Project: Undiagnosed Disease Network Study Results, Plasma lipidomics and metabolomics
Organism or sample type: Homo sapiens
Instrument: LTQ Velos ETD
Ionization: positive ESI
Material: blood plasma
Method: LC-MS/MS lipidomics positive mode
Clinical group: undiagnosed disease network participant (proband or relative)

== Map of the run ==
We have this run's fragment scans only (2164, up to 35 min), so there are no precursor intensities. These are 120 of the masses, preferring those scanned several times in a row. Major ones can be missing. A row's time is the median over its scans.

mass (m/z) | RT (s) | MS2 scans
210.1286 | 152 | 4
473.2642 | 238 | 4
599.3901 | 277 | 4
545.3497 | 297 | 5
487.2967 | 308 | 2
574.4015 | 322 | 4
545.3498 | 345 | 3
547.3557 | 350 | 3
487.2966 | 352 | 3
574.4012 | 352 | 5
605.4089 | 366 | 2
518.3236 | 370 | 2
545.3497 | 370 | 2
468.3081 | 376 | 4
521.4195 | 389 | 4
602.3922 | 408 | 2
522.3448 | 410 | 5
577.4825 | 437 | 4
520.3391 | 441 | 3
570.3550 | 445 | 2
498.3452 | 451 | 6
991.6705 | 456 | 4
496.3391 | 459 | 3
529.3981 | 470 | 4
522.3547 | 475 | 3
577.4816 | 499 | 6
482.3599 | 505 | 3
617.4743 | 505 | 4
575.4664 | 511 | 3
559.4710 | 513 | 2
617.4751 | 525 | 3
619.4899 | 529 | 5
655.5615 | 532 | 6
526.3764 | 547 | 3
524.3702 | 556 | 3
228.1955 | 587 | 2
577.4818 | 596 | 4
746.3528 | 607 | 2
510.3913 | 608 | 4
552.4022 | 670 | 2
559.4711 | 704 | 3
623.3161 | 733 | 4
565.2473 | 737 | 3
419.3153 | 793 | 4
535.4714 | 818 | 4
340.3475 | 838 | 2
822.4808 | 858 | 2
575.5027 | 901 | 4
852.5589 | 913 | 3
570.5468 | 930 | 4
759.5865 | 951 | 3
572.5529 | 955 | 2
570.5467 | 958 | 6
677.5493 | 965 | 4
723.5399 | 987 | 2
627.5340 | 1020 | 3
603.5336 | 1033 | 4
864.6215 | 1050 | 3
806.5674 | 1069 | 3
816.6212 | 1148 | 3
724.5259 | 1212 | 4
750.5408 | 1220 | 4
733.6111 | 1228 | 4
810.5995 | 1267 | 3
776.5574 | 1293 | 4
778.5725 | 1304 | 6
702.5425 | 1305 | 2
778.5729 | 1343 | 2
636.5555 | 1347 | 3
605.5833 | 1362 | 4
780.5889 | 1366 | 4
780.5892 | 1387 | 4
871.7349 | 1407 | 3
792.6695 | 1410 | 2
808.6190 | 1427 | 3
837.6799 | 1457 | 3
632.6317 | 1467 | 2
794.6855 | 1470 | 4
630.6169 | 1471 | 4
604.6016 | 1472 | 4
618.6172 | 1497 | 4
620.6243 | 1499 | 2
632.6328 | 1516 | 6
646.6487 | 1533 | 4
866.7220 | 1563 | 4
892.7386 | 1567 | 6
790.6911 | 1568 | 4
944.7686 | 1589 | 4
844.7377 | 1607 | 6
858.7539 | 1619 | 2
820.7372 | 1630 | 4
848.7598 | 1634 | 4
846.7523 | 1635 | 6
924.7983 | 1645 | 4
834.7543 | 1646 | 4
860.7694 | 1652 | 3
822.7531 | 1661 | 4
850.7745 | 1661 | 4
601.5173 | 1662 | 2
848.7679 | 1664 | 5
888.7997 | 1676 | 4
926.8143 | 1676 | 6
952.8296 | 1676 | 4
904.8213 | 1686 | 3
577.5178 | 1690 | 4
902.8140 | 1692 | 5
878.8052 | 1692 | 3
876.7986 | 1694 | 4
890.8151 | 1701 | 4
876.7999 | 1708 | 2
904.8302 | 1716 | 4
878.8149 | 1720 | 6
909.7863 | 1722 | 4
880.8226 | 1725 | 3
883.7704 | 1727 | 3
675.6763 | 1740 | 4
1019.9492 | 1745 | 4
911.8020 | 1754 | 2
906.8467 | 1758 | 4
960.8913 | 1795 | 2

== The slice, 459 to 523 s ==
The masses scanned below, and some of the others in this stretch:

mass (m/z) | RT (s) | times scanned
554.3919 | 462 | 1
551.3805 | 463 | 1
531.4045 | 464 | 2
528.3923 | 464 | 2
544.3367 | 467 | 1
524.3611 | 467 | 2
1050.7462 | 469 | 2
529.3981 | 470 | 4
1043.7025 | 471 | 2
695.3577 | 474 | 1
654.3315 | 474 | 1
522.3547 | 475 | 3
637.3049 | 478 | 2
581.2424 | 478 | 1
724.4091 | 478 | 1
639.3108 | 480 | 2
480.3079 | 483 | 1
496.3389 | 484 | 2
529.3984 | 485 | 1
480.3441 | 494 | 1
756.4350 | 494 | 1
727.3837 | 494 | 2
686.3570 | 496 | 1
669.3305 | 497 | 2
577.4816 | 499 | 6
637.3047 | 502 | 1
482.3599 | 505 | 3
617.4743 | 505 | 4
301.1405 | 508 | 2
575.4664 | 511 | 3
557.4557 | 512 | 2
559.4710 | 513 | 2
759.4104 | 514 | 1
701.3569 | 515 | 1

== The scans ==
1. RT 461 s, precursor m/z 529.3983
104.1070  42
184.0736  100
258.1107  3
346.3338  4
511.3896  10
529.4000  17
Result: Mass differences fit H2O to 511.3896. By mass alone: 104.1070 C5H14NO+. Candidate ion formulas, none certain: C32H53N2O4+, score 0.77. Top candidate: [M+H]+ of C32H52N2O4.

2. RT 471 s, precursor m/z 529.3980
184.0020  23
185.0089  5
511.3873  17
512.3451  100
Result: Mass differences fit H2O to 511.3873. Best ion formula, uncertain: C32H53N2O4+. A better scan would help confirm this. Much of the strong signal is not assigned to this ion.

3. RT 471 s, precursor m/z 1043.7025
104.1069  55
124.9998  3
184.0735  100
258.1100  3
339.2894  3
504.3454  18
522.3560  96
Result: Ion formula C52H105N2O14P2+; adduct and structure open. Estimated probability 0.99. Class: Glycerophospholipids.

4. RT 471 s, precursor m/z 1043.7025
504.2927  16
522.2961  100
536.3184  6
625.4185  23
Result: Best ion formula, uncertain: C52H105N2O14P2+. A better scan would help confirm this. Much of the strong signal is not assigned to this ion.

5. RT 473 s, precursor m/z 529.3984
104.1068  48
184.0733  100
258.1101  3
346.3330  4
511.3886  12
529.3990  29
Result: Mass differences fit H2O to 511.3886. By mass alone: 104.1068 C5H14NO+.

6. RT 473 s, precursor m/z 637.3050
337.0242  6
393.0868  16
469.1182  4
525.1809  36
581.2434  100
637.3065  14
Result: Mass differences fit C4H8 to 581.2434. Best ion formula, uncertain: C33H51O8P2+. This ion alone may not settle the call. Estimated probability 0.71.

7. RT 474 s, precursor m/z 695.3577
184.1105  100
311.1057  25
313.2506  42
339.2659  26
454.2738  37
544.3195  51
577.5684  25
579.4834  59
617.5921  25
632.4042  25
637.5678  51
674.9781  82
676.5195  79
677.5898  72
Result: Best ion formula, uncertain: C35H57N2O8P2+. This ion alone may not settle the call. Much of the strong signal is not assigned to this ion.

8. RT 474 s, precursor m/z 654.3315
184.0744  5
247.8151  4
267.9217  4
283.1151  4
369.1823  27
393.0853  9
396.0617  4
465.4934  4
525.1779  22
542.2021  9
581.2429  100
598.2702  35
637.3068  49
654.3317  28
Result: Mass differences fit NH3 to 637.3068, C4H8 to 598.2702. Best ion formula, uncertain: C33H54NO8P2+. A better scan would help confirm this. Estimated probability 0.78.

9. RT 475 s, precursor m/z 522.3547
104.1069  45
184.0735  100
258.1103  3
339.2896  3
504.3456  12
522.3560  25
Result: Lipid: LPC 18:1 (C26H52NO7P, [M+H]+).

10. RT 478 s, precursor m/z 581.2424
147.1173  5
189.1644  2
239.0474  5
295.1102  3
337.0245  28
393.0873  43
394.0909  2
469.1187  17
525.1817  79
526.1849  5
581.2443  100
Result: Mass differences fit C4H8 to 525.1817. By mass alone: 147.1173 C11H15+.

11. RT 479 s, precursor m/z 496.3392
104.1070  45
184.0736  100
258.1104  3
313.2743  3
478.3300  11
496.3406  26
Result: Level 3: LPC 16:0 | C24H50NO7P | [M+H]+.

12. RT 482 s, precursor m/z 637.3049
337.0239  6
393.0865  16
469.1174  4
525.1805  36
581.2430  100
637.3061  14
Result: Mass differences fit C4H8 to 581.2430. Best ion formula, uncertain: C33H51O8P2+. This ion alone may not settle the call. Estimated probability 0.69.

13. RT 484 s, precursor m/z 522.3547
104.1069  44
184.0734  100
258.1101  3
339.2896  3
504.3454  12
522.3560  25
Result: Fragments are those of a lysophosphatidylcholine. Mass fits LPC 18:1, C26H52NO7P, as [M+H]+.

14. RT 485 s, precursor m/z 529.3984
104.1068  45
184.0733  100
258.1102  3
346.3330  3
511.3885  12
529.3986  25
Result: Mass differences fit H2O to 511.3885. By mass alone: 104.1068 C5H14NO+.

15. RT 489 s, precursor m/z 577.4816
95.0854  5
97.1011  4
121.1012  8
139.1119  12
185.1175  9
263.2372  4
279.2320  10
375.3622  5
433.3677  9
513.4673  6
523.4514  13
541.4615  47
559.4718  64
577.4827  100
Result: Ion formula C36H65O5+; adduct and structure open. Estimated probability 0.99.

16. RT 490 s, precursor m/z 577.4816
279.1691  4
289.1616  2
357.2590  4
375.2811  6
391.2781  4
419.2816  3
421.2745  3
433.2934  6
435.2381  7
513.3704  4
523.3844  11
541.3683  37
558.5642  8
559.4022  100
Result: Ion formula C36H65O5+; adduct and structure open. A better scan would help confirm this. Much of the strong signal is not assigned to this ion.

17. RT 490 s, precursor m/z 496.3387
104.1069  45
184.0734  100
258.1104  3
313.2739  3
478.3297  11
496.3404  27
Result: lysophosphatidylcholine; LPC 16:0; C24H50NO7P; [M+H]+.

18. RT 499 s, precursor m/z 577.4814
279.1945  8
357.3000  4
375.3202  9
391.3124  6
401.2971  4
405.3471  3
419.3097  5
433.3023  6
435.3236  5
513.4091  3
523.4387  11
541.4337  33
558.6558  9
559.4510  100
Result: Ion formula C36H65O5+; adduct and structure open. A better scan would help confirm this. Much of the strong signal is not assigned to this ion.

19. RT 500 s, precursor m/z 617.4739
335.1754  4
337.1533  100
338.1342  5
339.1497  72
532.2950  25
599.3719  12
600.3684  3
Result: Best ion formula, uncertain: C36H66NaO6+. A better scan would help confirm this.

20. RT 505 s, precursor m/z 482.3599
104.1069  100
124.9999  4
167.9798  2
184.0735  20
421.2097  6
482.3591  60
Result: Likely the lipid LPC O-16:0 (C24H52NO6P, [M+H]+). Estimated probability 0.83.

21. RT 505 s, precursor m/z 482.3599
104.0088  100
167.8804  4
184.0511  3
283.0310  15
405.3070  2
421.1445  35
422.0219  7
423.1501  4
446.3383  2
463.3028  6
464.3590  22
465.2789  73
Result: Ion formula C24H53NO6P+; adduct and structure open. A better scan would help confirm this. Much of the strong signal is not assigned to this ion.

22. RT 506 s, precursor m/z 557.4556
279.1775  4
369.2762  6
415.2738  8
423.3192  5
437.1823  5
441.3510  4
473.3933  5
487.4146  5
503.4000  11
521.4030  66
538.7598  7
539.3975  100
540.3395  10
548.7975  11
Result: Best ion formula, uncertain: C36H61O4+. Much of the strong signal is not assigned to this ion.

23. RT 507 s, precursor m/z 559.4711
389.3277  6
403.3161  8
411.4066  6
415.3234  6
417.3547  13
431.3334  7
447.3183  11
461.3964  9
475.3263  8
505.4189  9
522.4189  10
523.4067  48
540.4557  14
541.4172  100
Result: Ion formula C36H63O4+; adduct and structure open. A better scan would help confirm this. Much of the strong signal is not assigned to this ion.

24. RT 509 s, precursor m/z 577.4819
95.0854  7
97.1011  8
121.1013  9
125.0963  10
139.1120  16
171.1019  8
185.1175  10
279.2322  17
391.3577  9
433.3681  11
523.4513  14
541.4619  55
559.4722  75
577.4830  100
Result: Ion formula C36H65O5+; adduct and structure open. Estimated probability 0.99.

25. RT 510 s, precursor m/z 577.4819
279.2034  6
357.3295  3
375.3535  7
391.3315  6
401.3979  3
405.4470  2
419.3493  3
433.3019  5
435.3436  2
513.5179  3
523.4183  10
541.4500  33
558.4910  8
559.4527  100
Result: Ion formula C36H65O5+; adduct and structure open. A better scan would help confirm this. Much of the strong signal is not assigned to this ion.

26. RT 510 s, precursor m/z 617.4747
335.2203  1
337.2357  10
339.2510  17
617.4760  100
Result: Best ion formula, uncertain: C36H66NaO6+. Estimated probability 0.68.

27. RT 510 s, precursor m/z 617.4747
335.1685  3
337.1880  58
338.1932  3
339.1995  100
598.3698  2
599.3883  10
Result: Best ion formula, uncertain: C36H66NaO6+. A better scan would help confirm this.

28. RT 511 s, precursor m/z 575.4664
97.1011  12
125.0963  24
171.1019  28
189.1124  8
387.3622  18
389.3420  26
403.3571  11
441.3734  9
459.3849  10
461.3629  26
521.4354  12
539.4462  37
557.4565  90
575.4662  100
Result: Ion formula C36H63O5+; adduct and structure open. Estimated probability 0.95.

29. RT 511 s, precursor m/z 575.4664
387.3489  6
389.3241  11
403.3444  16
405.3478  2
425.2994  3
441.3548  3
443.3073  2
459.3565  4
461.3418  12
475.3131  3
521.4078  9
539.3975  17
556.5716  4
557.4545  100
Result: Best ion formula, uncertain: C36H63O5+.

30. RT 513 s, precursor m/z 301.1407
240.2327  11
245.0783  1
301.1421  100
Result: Mass differences fit C4H8 to 245.0783. Best ion formula, uncertain: C16H22NaO4+. A better scan would help confirm this.

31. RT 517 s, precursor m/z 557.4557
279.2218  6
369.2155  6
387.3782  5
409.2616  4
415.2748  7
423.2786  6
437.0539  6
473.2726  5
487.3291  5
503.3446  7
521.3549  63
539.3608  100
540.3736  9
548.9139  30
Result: Best ion formula, uncertain: C36H61O4+. A better scan would help confirm this. Much of the strong signal is not assigned to this ion.

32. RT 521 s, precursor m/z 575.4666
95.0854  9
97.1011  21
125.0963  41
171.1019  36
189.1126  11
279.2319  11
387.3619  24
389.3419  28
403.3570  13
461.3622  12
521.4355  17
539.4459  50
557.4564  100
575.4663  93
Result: Ion formula C36H63O5+; adduct and structure open. Estimated probability 0.96.

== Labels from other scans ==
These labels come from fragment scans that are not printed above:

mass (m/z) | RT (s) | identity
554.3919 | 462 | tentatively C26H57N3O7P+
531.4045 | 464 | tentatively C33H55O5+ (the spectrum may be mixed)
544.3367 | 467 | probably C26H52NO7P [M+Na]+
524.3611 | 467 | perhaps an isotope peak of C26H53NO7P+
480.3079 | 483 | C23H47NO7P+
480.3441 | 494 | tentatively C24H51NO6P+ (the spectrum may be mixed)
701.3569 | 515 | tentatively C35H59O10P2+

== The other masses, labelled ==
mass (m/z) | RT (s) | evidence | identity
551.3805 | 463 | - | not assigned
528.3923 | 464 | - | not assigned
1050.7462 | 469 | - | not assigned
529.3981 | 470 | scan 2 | tentatively C32H53N2O4+ (the spectrum may be mixed)
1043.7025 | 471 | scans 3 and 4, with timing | probably [2M+H]+ of the molecule that gives 522.3547 (LPC 18:1)
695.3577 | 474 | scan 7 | tentatively C35H57N2O8P2+ (the spectrum may be mixed)
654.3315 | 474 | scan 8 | tentatively C33H54NO8P2+
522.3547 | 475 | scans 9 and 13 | LPC 18:1, C26H52NO7P [M+H]+
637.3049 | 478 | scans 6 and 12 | tentatively C33H51O8P2+
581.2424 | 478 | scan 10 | not assigned
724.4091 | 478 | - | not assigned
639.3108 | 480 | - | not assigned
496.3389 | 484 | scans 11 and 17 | LPC 16:0, C24H50NO7P [M+H]+
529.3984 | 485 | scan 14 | not assigned
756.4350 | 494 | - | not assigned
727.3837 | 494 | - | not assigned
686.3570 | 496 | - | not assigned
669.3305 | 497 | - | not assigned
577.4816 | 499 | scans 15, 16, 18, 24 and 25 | C36H65O5+
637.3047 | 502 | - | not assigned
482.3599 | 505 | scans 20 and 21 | likely LPC O-16:0, C24H52NO6P [M+H]+
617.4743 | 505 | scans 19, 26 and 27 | tentatively C36H66NaO6+
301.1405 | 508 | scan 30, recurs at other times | tentatively C16H22NaO4+ (perhaps background, or a peak's tail)
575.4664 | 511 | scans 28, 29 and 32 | C36H63O5+
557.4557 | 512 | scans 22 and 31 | tentatively C36H61O4+ (the spectrum may be mixed)
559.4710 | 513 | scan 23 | probably C36H63O4+ (the spectrum may be mixed)
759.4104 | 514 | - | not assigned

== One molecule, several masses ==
- At 475 s, 2 masses probably come from one molecule, LPC 18:1 (C26H52NO7P): 522.3547 [M+H]+ and 1043.7025 [2M+H]+.